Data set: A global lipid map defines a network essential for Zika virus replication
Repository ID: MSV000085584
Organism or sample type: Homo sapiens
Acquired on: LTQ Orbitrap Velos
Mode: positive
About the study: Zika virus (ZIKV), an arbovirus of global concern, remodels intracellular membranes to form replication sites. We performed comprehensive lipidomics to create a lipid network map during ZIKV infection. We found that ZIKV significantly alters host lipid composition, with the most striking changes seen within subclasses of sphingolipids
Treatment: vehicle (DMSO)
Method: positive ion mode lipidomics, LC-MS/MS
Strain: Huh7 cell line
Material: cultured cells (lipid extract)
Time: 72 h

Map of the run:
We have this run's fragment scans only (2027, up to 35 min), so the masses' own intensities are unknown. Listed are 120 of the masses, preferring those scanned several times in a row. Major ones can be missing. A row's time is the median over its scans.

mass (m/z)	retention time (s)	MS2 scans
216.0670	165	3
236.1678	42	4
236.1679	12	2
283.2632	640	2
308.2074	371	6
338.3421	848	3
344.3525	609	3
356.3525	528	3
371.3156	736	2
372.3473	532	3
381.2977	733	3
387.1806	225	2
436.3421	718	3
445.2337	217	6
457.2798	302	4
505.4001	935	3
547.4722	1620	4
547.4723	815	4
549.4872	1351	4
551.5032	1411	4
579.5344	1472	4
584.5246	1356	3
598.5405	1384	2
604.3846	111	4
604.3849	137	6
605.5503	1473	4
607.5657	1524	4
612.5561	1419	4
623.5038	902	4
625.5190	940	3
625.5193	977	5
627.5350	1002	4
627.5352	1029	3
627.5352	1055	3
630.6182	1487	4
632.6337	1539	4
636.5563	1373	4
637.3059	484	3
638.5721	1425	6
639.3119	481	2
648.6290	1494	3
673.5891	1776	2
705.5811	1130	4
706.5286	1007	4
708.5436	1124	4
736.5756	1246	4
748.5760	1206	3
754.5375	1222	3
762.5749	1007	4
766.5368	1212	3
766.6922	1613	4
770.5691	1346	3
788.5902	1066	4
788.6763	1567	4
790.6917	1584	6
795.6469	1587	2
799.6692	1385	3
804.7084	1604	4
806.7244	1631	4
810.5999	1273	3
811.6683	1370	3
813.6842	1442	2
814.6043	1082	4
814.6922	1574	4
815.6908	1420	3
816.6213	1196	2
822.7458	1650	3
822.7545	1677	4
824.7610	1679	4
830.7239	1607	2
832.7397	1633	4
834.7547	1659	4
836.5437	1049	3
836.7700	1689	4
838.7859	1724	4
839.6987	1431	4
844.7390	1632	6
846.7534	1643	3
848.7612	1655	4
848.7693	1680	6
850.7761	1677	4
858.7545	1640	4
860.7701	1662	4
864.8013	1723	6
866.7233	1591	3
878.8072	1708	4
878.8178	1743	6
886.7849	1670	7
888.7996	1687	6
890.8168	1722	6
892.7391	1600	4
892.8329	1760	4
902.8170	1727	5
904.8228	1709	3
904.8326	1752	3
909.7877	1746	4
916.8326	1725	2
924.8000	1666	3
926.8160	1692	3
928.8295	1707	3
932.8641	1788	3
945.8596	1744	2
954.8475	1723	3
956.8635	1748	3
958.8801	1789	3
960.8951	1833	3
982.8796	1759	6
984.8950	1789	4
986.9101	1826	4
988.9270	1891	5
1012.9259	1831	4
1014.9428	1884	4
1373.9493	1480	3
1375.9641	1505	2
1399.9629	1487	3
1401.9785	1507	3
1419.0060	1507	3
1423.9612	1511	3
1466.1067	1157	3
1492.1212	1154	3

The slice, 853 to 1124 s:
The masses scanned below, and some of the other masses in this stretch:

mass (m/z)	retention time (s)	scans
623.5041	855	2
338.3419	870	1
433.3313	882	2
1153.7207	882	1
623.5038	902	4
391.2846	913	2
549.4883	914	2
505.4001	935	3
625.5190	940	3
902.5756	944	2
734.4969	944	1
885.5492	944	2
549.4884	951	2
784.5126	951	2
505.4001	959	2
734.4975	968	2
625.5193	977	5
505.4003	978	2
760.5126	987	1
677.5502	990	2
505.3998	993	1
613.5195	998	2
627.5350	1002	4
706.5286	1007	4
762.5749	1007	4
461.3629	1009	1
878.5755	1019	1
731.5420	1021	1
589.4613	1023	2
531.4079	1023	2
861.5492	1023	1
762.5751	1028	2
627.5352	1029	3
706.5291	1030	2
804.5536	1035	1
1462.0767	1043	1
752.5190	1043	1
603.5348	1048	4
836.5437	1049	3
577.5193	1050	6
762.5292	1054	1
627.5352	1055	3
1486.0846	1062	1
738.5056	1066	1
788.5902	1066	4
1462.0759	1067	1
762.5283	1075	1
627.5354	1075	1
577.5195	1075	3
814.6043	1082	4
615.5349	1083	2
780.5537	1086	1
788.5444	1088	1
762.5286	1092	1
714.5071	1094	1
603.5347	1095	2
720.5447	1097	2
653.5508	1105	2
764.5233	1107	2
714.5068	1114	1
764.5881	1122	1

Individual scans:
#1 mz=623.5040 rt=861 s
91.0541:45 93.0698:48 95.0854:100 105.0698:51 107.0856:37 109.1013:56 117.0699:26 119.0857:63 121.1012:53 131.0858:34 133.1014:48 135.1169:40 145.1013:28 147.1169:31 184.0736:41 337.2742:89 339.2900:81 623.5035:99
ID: Formula only (level 4): ion C41H67O4+; adduct uncertain.
Peaks:
91.0541 = C7H7+
93.0698 = C7H9+
95.0854 = C7H11+
105.0698 = C8H9+
107.0856 = C8H11+
109.1013 = C8H13+
117.0699 = C9H9+
119.0857 = C9H11+
121.1012 = C9H13+
131.0858 = C10H11+
133.1014 = C10H13+
135.1169 = C10H15+
145.1013 = C11H13+
147.1169 = C11H15+
337.2742 = C21H37O3+
339.2900 = C21H39O3+
623.5035 = C41H67O4+ (precursor)

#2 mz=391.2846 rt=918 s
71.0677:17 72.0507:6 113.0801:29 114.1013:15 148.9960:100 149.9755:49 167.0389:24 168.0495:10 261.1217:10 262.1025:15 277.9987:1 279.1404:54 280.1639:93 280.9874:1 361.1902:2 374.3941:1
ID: Best ion formula, uncertain: C24H39O4+. Much of the strong signal is not assigned to this ion.

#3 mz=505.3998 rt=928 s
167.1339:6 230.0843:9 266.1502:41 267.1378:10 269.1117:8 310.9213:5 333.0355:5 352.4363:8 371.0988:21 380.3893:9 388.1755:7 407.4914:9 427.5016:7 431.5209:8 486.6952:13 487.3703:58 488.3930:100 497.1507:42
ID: Best ion formula, uncertain: C30H53N2O4+. A better scan would help confirm this.

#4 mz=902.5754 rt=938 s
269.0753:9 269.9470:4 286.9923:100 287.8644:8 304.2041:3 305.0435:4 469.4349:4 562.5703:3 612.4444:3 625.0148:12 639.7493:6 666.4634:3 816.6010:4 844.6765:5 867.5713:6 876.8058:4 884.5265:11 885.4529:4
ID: The ion is C47H85NO13P+. This ion alone may not settle the call.
Peaks:
286.9923 = C9H5NO10+•
305.0435 = C11H14O8P+

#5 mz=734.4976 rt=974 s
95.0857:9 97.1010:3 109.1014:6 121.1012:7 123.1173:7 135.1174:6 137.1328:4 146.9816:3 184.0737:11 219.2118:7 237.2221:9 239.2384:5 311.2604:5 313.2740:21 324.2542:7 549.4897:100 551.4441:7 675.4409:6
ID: Likely formula C38H72NO10P ([M+H]+, ion C38H73NO10P+). Class: Glycerophospholipids.
Peaks:
95.0857 = C7H11+
109.1014 = C8H13+
121.1012 = C9H13+
123.1173 = C9H15+
135.1174 = C10H15+
137.1328 = C10H17+
184.0737 = C5H15NO4P+
219.2118 = C16H27+
237.2221 = C16H29O+
313.2740 = C19H37O3+
324.2542 = C19H34NO3+
549.4897 = C35H65O4+
551.4441 = C30H64O6P+

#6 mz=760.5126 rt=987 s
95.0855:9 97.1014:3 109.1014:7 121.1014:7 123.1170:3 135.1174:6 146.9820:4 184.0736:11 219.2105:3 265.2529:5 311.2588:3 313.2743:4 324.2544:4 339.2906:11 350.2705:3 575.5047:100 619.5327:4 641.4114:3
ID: Likely formula C40H74NO10P ([M+H]+, ion C40H75NO10P+). Class: Glycerophospholipids.
Peaks:
95.0855 = C7H11+
109.1014 = C8H13+
121.1014 = C9H13+
135.1174 = C10H15+
184.0736 = C5H15NO4P+
265.2529 = C18H33O+
313.2743 = C19H37O3+
339.2906 = C21H39O3+
575.5047 = C37H67O4+

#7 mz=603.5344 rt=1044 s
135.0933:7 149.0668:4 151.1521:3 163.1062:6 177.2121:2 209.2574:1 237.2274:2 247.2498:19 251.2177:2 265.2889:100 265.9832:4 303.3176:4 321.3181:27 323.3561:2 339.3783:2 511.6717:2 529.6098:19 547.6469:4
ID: Best ion formula, uncertain: C39H71O4+.
Peaks:
265.2889 = C19H37+

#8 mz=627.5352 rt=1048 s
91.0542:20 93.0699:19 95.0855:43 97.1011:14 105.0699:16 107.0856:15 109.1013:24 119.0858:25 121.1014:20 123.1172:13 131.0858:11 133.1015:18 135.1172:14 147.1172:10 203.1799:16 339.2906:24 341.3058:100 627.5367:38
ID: Best ion formula, uncertain: C41H71O4+. Class: Glycerolipids.
Peaks:
91.0542 = C7H7+
93.0699 = C7H9+
95.0855 = C7H11+
97.1011 = C7H13+
105.0699 = C8H9+
107.0856 = C8H11+
109.1013 = C8H13+
119.0858 = C9H11+
121.1014 = C9H13+
123.1172 = C9H15+
131.0858 = C10H11+
133.1015 = C10H13+
135.1172 = C10H15+
147.1172 = C11H15+
203.1799 = C15H23+
339.2906 = C21H39O3+
341.3058 = C21H41O3+
627.5367 = C41H71O4+ (precursor)

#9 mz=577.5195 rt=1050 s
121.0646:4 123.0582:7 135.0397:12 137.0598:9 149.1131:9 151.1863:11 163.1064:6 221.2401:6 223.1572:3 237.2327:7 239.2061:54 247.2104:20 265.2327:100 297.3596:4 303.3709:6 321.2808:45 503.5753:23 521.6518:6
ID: Best ion formula, uncertain: C37H69O4+. Much of the strong signal is not assigned to this ion.

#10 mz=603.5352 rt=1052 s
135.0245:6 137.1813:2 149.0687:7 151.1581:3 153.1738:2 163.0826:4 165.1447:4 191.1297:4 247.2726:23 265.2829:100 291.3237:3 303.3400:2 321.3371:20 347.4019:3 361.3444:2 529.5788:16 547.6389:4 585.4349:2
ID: The ion is C39H71O4+. A better scan would help confirm this. Much of the strong signal is not assigned to this ion.

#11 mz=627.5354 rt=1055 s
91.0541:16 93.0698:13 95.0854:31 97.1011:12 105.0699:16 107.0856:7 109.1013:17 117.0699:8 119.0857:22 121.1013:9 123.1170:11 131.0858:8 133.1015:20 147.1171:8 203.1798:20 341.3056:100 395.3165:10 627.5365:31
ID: Best ion formula, uncertain: C41H71O4+.
Peaks:
91.0541 = C7H7+
93.0698 = C7H9+
95.0854 = C7H11+
97.1011 = C7H13+
105.0699 = C8H9+
107.0856 = C8H11+
109.1013 = C8H13+
117.0699 = C9H9+
119.0857 = C9H11+
121.1013 = C9H13+
123.1170 = C9H15+
131.0858 = C10H11+
133.1015 = C10H13+
147.1171 = C11H15+
203.1798 = C15H23+
341.3056 = C21H41O3+
395.3165 = C24H43O4+
627.5365 = C41H71O4+ (precursor)

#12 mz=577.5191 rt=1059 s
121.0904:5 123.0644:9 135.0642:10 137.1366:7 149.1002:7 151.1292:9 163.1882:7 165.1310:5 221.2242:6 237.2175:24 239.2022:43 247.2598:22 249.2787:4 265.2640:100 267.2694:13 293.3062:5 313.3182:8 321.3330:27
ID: The ion is C37H69O4+. A better scan would help confirm this.

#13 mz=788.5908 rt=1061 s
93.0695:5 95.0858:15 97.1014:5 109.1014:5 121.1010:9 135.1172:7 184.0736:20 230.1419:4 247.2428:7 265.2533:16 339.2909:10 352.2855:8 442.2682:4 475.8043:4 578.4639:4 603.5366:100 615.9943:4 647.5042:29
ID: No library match. No confident formula. By mass alone: 135.1172 C10H15+, 121.1010 C9H13+, 97.1014 C7H13+, 95.0858 C7H11+.

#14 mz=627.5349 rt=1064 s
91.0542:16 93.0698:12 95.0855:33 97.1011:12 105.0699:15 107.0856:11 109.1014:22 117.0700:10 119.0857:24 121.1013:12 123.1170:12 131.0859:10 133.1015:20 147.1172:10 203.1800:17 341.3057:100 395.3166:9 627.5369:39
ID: Best ion formula, uncertain: C41H71O4+.
Peaks:
91.0542 = C7H7+
93.0698 = C7H9+
95.0855 = C7H11+
97.1011 = C7H13+
105.0699 = C8H9+
107.0856 = C8H11+
109.1014 = C8H13+
117.0700 = C9H9+
119.0857 = C9H11+
121.1013 = C9H13+
123.1170 = C9H15+
131.0859 = C10H11+
133.1015 = C10H13+
147.1172 = C11H15+
203.1800 = C15H23+
341.3057 = C21H41O3+
395.3166 = C24H43O4+
627.5369 = C41H71O4+ (precursor)

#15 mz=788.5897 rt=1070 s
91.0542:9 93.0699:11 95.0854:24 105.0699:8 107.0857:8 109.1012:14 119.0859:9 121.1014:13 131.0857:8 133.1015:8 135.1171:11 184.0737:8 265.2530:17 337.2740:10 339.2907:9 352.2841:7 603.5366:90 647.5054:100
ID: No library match. No confident formula. By mass alone: 135.1171 C10H15+, 133.1015 C10H13+, 131.0857 C10H11+, 121.1014 C9H13+, 119.0859 C9H11+, 109.1012 C8H13+, 107.0857 C8H11+, 105.0699 C8H9+, 95.0854 C7H11+, 93.0699 C7H9+, 91.0542 C7H7+.

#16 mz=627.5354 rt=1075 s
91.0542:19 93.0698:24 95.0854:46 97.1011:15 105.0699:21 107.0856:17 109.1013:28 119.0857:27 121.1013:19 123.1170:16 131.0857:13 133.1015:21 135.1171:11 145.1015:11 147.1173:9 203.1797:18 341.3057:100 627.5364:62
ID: Best ion formula, uncertain: C41H71O4+.
Peaks:
91.0542 = C7H7+
93.0698 = C7H9+
95.0854 = C7H11+
97.1011 = C7H13+
105.0699 = C8H9+
107.0856 = C8H11+
109.1013 = C8H13+
119.0857 = C9H11+
121.1013 = C9H13+
123.1170 = C9H15+
131.0857 = C10H11+
133.1015 = C10H13+
135.1171 = C10H15+
145.1015 = C11H13+
147.1173 = C11H15+
203.1797 = C15H23+
341.3057 = C21H41O3+
627.5364 = C41H71O4+ (precursor)

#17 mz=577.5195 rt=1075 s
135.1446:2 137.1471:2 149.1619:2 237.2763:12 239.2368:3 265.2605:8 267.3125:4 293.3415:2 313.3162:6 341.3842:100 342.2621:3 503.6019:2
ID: The ion is C37H69O4+. A better scan would help confirm this. Much of the strong signal is not assigned to this ion.

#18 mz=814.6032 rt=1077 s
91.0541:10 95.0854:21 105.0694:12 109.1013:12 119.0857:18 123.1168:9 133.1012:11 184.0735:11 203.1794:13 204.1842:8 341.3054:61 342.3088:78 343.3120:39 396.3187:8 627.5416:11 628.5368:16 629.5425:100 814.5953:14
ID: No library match. No confident formula. By mass alone: 133.1012 C10H13+, 123.1168 C9H15+, 119.0857 C9H11+, 109.1013 C8H13+, 105.0694 C8H9+, 95.0854 C7H11+, 91.0541 C7H7+.

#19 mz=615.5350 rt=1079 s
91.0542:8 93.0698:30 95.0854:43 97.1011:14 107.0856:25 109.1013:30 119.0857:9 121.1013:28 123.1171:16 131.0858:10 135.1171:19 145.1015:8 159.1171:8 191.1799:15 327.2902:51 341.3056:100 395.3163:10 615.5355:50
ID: Best ion formula, uncertain: C40H71O4+. Class: Glycerolipids.
Peaks:
91.0542 = C7H7+
93.0698 = C7H9+
95.0854 = C7H11+
97.1011 = C7H13+
107.0856 = C8H11+
109.1013 = C8H13+
119.0857 = C9H11+
121.1013 = C9H13+
123.1171 = C9H15+
131.0858 = C10H11+
135.1171 = C10H15+
145.1015 = C11H13+
159.1171 = C12H15+
191.1799 = C14H23+
327.2902 = C20H39O3+
341.3056 = C21H41O3+
395.3163 = C24H43O4+
615.5355 = C40H71O4+ (precursor)

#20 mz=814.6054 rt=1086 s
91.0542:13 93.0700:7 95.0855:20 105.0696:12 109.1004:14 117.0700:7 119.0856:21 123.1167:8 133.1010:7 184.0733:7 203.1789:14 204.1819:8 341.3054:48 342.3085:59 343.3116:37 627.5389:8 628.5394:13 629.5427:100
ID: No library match. No confident formula. By mass alone: 133.1010 C10H13+, 123.1167 C9H15+, 119.0856 C9H11+, 117.0700 C9H9+, 105.0696 C8H9+, 95.0855 C7H11+, 93.0700 C7H9+, 91.0542 C7H7+.

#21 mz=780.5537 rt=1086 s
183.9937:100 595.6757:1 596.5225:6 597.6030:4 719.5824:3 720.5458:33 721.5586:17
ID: Best ion formula, uncertain: C44H79NO8P+. A better scan would help confirm this.

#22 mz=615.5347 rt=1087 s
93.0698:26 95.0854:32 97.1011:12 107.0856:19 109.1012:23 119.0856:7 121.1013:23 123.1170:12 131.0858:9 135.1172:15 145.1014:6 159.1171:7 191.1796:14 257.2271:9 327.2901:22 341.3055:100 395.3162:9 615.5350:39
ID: Best ion formula, uncertain: C40H71O4+. Class: Glycerolipids.
Peaks:
93.0698 = C7H9+
95.0854 = C7H11+
97.1011 = C7H13+
107.0856 = C8H11+
109.1012 = C8H13+
119.0856 = C9H11+
121.1013 = C9H13+
123.1170 = C9H15+
131.0858 = C10H11+
135.1172 = C10H15+
145.1014 = C11H13+
159.1171 = C12H15+
191.1796 = C14H23+
257.2271 = C19H29+
327.2901 = C20H39O3+
341.3055 = C21H41O3+
395.3162 = C24H43O4+
615.5350 = C40H71O4+ (precursor)

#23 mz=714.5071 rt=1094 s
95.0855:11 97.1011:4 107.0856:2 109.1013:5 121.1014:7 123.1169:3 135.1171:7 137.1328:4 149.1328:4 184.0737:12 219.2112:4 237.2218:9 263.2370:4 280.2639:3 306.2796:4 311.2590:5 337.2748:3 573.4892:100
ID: The ion is C39H73NO8P+. Class: Glycerophospholipids.
Peaks:
95.0855 = C7H11+
109.1013 = C8H13+
121.1014 = C9H13+
135.1171 = C10H15+
137.1328 = C10H17+
184.0737 = C5H15NO4P+
237.2218 = C16H29O+
311.2590 = C19H35O3+
573.4892 = C37H65O4+

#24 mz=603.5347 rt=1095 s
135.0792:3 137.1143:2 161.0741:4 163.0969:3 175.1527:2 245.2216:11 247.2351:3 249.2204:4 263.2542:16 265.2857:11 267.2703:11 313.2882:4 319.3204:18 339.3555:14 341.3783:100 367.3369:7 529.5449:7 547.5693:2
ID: Best ion formula, uncertain: C39H71O4+.
Peaks:
313.2882 = C23H37+
341.3783 = C23H49O+

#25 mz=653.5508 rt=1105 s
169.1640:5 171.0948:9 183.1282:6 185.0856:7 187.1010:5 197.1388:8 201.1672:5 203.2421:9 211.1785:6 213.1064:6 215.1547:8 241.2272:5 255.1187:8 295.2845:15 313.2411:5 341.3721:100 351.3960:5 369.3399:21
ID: The ion is C43H73O4+. A better scan would help confirm this. Much of the strong signal is not assigned to this ion.

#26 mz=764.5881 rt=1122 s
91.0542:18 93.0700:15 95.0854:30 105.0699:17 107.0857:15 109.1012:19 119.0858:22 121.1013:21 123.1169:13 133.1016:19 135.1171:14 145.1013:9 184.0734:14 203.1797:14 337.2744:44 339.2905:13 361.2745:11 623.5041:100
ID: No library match. No confident formula. By mass alone: 145.1013 C11H13+, 135.1171 C10H15+, 133.1016 C10H13+, 123.1169 C9H15+, 121.1013 C9H13+, 119.0858 C9H11+, 109.1012 C8H13+, 107.0857 C8H11+, 105.0699 C8H9+, 95.0854 C7H11+, 93.0700 C7H9+, 91.0542 C7H7+. Often a marker: 91.0542 (benzyl or tropylium); isomers are possible.

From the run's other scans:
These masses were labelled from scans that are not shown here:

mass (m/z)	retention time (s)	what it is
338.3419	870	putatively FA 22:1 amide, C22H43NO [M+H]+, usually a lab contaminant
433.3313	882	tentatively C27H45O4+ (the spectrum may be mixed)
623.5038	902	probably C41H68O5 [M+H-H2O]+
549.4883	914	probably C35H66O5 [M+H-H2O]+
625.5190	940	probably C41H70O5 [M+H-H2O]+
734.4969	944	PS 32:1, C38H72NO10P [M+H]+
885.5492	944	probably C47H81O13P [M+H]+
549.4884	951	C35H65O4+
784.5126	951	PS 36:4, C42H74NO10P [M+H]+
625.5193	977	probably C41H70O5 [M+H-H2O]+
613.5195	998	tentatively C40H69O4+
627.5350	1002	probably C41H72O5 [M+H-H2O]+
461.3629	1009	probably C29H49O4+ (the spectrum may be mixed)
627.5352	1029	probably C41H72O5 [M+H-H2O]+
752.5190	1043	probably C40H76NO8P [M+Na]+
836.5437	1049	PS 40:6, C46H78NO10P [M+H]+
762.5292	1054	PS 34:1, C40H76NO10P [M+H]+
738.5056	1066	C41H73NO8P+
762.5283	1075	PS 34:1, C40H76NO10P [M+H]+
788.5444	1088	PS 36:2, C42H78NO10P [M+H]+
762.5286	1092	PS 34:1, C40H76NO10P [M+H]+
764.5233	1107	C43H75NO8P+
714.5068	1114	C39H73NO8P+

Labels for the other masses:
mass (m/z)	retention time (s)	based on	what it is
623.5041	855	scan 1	C41H67O4+
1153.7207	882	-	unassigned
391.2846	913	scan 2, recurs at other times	tentatively C24H39O4+ (the spectrum may be mixed) (perhaps background, or a peak's tail)
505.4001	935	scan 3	tentatively C30H53N2O4+
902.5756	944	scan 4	probably C47H85NO13P+
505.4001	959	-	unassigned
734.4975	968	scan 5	probably C38H72NO10P [M+H]+
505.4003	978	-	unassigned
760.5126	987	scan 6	probably C40H74NO10P [M+H]+
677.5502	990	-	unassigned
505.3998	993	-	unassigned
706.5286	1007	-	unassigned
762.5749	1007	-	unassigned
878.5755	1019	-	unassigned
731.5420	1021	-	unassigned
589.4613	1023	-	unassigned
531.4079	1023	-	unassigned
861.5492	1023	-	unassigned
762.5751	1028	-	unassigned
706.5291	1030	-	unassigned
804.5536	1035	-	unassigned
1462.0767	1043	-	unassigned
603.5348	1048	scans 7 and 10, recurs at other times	tentatively C39H71O4+ (perhaps background, or a peak's tail)
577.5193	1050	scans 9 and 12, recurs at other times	tentatively C37H69O4+ (the spectrum may be mixed) (perhaps background, or a peak's tail)
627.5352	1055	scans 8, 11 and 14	tentatively C41H71O4+
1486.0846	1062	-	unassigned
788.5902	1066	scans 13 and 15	unassigned
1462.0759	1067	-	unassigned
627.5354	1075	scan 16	tentatively C41H71O4+
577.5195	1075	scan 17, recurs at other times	probably C37H69O4+ (the spectrum may be mixed) (perhaps background, or a peak's tail)
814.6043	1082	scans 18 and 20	unassigned
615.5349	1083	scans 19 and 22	tentatively C40H71O4+
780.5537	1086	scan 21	tentatively C44H79NO8P+
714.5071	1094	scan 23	C39H73NO8P+
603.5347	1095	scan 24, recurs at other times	tentatively C39H71O4+ (perhaps background, or a peak's tail)
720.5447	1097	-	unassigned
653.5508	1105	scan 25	probably C43H73O4+ (the spectrum may be mixed)
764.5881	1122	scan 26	unassigned